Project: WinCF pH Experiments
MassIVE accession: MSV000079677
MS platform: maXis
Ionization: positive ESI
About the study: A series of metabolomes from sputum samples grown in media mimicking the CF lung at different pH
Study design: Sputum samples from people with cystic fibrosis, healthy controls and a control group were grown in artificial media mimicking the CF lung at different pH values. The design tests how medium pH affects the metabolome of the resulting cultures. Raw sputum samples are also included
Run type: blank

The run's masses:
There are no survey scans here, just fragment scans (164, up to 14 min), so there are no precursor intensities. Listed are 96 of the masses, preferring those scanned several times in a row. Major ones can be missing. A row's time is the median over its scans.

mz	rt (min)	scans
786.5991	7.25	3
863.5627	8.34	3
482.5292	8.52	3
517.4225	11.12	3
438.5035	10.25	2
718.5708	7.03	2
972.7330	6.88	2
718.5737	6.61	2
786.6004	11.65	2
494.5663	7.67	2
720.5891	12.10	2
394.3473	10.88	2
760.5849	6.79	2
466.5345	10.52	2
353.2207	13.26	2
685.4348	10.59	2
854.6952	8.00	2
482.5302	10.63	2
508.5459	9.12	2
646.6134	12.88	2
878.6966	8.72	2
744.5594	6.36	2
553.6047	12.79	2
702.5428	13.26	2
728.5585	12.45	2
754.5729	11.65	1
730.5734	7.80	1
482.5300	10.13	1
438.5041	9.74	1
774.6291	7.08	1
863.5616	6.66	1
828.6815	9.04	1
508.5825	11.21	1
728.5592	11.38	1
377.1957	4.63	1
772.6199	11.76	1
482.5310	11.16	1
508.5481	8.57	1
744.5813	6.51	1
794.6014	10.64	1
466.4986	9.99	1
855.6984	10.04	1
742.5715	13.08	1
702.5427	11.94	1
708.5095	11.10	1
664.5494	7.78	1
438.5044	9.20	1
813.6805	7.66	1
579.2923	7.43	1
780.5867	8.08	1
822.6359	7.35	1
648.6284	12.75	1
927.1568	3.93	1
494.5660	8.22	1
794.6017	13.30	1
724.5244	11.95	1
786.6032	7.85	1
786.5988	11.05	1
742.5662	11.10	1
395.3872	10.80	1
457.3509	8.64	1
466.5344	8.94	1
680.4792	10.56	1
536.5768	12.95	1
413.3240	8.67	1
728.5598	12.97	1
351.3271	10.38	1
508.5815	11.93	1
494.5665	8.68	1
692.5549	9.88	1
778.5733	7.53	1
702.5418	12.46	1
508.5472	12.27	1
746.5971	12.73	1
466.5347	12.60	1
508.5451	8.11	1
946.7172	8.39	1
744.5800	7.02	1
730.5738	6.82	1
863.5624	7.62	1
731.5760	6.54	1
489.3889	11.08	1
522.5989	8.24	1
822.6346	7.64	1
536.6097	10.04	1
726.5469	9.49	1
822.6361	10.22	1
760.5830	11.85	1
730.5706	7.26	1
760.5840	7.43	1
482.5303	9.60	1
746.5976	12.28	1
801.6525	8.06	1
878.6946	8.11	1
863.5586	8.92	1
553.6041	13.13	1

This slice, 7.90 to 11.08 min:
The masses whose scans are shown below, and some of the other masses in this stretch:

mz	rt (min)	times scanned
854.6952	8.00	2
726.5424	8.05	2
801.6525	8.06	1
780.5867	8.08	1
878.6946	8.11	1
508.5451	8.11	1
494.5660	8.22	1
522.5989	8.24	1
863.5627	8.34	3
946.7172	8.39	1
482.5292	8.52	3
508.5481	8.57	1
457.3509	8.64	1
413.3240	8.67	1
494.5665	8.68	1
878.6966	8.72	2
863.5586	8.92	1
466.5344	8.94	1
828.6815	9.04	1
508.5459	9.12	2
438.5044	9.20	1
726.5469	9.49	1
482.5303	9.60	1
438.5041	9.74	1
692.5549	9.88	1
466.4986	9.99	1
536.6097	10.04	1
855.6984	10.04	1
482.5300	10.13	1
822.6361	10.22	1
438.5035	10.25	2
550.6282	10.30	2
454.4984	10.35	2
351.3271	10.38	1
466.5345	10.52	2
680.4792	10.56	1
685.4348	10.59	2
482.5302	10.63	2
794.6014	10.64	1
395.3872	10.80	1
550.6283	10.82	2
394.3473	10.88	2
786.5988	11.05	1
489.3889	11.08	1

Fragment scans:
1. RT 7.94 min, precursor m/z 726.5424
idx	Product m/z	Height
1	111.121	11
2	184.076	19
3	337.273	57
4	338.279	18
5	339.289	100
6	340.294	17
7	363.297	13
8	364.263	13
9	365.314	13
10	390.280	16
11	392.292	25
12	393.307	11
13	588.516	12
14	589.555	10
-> C41H77NO7P+; most likely C41H76NO7P as [M+H]+. No structure assigned.
Peaks: 589.555 C39H73O3+ | 392.292 C20H43NO4P+ | 390.280 C27H36NO+ | 364.263 C25H34NO+ | 339.289 C21H39O3+ | 338.279 C17H41NO3P+ | 337.273 C21H37O3+

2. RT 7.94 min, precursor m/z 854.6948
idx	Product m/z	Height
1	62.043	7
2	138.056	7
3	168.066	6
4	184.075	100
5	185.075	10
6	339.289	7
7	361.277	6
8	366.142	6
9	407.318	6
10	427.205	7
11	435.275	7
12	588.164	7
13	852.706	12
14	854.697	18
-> Tentatively the lipid PC O-42:3 (C50H96NO7P, [M+H]+). A better scan would help confirm this.
Peaks: 854.697 precursor | 339.289 C21H39O3+ | 168.066 C8H10NO3+

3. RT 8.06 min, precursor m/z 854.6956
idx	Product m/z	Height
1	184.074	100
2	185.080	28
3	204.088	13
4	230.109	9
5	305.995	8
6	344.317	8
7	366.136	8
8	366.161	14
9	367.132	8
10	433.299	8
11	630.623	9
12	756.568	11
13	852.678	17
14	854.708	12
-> [M+H]+ of PC O-42:3, C50H96NO7P (rule-based lipid annotation).
Peaks: 854.708 precursor | 344.317 C20H42NO3+

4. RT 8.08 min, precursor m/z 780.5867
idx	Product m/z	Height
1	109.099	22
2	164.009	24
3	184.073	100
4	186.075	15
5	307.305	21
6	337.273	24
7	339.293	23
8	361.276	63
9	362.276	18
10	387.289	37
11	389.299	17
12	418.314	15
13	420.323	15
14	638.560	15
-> Ion formula probably C45H83NO7P+. A better scan would help confirm this.
Peaks: 638.560 C39H77NO3P+ | 420.323 C22H47NO4P+ | 387.289 C25H39O3+ | 339.293 C24H37N+• | 337.273 C21H37O3+

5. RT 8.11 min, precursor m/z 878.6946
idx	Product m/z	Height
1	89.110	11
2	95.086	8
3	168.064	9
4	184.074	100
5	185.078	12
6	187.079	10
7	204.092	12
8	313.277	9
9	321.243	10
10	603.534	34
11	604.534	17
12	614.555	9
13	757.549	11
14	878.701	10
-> Level 3: PC O-44:5 | C52H96NO7P | [M+H]+.
Peaks: 878.701 precursor | 603.534 C39H71O4+ | 321.243 C20H33O3+ | 95.086 C7H11+

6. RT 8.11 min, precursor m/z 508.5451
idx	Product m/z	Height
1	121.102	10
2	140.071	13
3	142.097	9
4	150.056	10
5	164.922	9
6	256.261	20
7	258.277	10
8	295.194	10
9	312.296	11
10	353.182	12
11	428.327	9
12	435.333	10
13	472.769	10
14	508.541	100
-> Ion formula probably C34H70NO+.

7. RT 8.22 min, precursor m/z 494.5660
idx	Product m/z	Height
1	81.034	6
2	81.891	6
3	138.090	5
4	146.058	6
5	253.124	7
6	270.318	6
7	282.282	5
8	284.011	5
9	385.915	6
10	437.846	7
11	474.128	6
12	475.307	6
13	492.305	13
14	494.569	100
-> Ion formula probably C34H72N+. A better scan would help confirm this.

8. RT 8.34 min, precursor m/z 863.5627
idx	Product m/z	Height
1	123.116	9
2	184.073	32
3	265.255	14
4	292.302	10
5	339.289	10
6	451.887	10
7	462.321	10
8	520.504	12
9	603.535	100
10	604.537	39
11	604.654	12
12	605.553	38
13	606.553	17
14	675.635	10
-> Fragments with one fitting formula: 123.116 C9H15+. No formula scored well. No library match.

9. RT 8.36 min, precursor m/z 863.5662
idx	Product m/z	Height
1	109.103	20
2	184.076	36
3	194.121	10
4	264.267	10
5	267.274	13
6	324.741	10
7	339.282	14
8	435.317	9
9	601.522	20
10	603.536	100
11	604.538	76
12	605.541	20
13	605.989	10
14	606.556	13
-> No formula scored well. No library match.

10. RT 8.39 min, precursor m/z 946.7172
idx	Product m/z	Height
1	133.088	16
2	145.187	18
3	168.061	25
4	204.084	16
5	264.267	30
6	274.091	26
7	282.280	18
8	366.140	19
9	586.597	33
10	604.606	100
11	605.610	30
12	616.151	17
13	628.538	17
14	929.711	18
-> Ion formula probably C52H100NO13+.

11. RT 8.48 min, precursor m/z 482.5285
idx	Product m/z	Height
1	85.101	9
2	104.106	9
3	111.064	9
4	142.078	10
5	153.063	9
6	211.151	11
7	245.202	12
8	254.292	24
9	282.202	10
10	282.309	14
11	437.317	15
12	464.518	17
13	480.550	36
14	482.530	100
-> Ion formula probably C32H68NO+. A better scan would help confirm this.

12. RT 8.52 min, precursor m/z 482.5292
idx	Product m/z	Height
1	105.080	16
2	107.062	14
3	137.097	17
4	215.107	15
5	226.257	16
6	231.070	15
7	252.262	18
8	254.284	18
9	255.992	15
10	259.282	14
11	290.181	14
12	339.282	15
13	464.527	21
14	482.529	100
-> Ion formula probably C32H68NO+. A better scan would help confirm this. Much of the strong signal is not assigned to this ion.

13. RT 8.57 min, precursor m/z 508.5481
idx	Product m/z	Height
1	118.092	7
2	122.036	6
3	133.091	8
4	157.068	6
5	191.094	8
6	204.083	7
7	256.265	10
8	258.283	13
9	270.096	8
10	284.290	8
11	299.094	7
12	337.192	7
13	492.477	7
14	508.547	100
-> Ion formula probably C34H70NO+. A better scan would help confirm this.

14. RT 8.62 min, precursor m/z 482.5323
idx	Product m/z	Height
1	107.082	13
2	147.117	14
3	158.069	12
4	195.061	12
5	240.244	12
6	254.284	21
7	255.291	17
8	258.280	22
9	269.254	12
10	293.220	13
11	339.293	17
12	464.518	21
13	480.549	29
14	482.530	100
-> Ion formula C32H68NO+; adduct and structure open. A better scan would help confirm this.

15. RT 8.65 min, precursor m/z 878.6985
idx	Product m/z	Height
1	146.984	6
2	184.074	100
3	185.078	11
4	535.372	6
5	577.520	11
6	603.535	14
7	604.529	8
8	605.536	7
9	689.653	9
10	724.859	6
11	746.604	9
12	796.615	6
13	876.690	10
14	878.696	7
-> C52H97NO7P+; most likely C52H96NO7P as [M+H]+. No structure assigned.
Peaks: 878.696 precursor | 796.615 C46H87NO7P+ | 689.653 C42H90O4P+ | 604.529 C38H70NO4+ | 603.535 C39H71O4+ | 577.520 C37H69O4+ | 535.372 C28H56O7P+ | 146.984 C4H4O4P+

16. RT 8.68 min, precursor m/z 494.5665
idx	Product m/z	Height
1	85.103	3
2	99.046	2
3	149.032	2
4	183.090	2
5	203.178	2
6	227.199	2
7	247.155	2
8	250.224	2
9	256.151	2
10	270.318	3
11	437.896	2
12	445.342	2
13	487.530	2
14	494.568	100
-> Ion formula probably C34H72N+. A better scan would help confirm this.

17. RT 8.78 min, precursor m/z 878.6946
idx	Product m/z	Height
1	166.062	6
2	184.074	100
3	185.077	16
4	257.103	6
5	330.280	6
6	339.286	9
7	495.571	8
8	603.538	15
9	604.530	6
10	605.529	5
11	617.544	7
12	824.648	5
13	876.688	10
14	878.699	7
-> Lipid: PC O-44:5 (C52H96NO7P, [M+H]+).
Peaks: 878.699 precursor | 824.648 C48H91NO7P+ | 604.530 C38H70NO4+ | 330.280 C22H36NO+ | 166.062 C5H13NO3P+

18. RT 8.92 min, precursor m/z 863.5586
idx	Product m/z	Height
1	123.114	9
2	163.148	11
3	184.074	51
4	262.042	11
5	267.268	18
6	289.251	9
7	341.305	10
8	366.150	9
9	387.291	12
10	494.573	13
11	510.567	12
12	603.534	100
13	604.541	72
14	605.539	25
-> Fragments with one fitting formula: 163.148 C12H19+. No formula scored well. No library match.

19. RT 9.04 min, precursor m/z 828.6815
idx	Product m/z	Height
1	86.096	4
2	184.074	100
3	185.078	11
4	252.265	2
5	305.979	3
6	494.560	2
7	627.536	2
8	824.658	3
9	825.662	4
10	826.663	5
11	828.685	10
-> Level 3: PC O-40:2 | C48H94NO7P | [M+H]+.

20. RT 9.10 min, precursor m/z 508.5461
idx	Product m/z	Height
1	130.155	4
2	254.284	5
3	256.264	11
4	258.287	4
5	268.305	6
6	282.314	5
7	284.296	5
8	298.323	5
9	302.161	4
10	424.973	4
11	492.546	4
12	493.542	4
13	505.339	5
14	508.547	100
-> Ion formula probably C34H70NO+. A better scan would help confirm this.

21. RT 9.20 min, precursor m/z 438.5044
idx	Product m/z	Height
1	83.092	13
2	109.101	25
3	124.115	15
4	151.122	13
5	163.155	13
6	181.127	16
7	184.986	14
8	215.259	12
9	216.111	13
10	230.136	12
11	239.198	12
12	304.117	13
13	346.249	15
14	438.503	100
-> Ion formula probably C30H64N+. A better scan would help confirm this. Much of the strong signal is not assigned to this ion.

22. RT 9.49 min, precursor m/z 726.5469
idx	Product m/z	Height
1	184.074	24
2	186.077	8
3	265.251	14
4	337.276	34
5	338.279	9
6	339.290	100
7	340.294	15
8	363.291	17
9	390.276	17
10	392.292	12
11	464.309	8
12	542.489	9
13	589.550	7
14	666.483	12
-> C41H77NO7P+; most likely C41H76NO7P as [M+H]+. No structure assigned.
Peaks: 666.483 C38H69NO6P+ | 390.276 C20H41NO4P+ | 339.290 C21H39O3+ | 265.251 C18H33O+ | 186.077 C8H12NO4+

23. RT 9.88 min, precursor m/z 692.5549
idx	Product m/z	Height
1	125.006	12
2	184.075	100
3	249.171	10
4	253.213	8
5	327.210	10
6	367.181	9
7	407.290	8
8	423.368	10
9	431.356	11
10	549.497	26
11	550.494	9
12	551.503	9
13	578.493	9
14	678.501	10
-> Lipid: PC O-30:0 (C38H78NO7P, [M+H]+).
Peaks: 578.493 C32H69NO5P+ | 551.503 C35H67O4+ | 550.494 C31H69NO4P+ | 549.497 C32H70O4P+ | 407.290 C21H44O5P+

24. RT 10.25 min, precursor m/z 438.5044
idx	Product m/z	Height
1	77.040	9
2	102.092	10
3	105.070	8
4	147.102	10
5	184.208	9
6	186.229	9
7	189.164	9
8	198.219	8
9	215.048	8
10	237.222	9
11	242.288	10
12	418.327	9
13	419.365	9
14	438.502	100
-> Ion formula probably C30H64N+. A better scan would help confirm this.

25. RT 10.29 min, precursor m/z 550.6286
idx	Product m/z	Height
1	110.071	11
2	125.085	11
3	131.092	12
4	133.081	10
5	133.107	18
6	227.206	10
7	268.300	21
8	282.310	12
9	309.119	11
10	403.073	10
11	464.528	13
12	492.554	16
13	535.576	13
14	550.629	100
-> Ion formula probably C38H80N+.

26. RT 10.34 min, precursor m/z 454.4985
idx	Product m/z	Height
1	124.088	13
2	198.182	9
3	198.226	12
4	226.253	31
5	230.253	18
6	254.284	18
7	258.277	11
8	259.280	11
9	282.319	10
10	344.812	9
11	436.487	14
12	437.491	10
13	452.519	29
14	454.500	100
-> Ion formula probably C30H64NO+.

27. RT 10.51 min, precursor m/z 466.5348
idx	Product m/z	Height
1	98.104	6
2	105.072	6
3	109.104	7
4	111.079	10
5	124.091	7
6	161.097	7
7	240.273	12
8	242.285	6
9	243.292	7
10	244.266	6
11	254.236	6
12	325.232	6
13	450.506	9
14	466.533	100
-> Ion formula probably C32H68N+.

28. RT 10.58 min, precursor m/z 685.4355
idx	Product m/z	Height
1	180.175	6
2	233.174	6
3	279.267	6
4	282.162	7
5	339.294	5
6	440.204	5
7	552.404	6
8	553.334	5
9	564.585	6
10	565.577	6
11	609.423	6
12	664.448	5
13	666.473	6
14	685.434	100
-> Ion formula probably C42H63NaO4P+. This ion alone may not settle the call.

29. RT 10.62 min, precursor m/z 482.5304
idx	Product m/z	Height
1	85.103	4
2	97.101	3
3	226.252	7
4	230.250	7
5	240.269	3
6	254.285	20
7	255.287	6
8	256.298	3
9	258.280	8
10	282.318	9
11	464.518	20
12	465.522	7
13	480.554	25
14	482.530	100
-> Ion formula probably C32H68NO+. This spectrum alone may not be enough to confirm it.

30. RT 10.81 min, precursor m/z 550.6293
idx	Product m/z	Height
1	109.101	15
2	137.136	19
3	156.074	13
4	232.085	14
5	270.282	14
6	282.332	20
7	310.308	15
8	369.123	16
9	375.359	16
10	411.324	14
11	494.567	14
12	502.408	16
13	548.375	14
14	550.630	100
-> Ion formula probably C38H80N+. A better scan would help confirm this. Much of the strong signal is not assigned to this ion.

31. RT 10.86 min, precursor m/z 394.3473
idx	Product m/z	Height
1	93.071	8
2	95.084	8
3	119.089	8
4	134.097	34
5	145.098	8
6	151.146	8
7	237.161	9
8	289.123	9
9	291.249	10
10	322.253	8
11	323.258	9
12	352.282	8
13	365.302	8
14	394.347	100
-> Ion formula C28H44N+; adduct and structure open. A better scan would help confirm this.

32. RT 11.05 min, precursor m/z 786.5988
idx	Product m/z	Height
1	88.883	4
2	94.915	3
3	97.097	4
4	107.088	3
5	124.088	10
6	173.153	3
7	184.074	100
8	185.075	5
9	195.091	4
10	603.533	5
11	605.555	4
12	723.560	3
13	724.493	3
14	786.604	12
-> Ion formula C44H85NO8P+; adduct and structure open.
Peaks: 786.604 precursor | 603.533 C39H71O4+

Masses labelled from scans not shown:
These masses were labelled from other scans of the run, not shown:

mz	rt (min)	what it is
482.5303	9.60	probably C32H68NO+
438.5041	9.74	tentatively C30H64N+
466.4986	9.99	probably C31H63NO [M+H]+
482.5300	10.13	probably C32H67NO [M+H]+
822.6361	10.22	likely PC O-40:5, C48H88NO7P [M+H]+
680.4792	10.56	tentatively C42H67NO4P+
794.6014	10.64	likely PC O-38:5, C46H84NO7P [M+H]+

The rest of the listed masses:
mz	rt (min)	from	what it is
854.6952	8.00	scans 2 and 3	PC O-42:3, C50H96NO7P [M+H]+
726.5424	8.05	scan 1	probably C41H76NO7P [M+H]+
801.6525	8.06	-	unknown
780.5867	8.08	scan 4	tentatively C45H83NO7P+
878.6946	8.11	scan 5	PC O-44:5, C52H96NO7P [M+H]+
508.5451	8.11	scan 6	tentatively C34H70NO+
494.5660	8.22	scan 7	tentatively C34H72N+
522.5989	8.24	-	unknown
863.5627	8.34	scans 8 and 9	unknown
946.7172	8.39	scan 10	tentatively C52H100NO13+
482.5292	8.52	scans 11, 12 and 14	tentatively C32H68NO+
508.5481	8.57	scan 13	tentatively C34H70NO+
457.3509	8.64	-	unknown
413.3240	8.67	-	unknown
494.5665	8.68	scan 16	tentatively C34H72N+
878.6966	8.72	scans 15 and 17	PC O-44:5, C52H96NO7P [M+H]+
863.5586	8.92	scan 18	unknown
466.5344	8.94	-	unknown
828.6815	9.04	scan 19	PC O-40:2, C48H94NO7P [M+H]+
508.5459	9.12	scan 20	tentatively C34H70NO+
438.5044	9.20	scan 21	tentatively C30H64N+ (the spectrum may be mixed)
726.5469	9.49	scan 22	probably C41H76NO7P [M+H]+
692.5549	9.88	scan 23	PC O-30:0, C38H78NO7P [M+H]+
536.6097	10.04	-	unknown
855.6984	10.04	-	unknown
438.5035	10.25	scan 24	tentatively C30H64N+
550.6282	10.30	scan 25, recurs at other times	tentatively C38H80N+ (perhaps background, or a peak's tail)
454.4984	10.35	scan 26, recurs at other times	tentatively C30H64NO+ (perhaps background, or a peak's tail)
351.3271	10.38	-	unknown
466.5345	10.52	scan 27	tentatively C32H68N+
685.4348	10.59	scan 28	tentatively C42H63NaO4P+
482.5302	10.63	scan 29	tentatively C32H68NO+
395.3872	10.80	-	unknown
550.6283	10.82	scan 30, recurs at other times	tentatively C38H80N+ (the spectrum may be mixed) (perhaps background, or a peak's tail)
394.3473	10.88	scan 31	probably C28H44N+
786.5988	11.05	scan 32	C44H85NO8P+
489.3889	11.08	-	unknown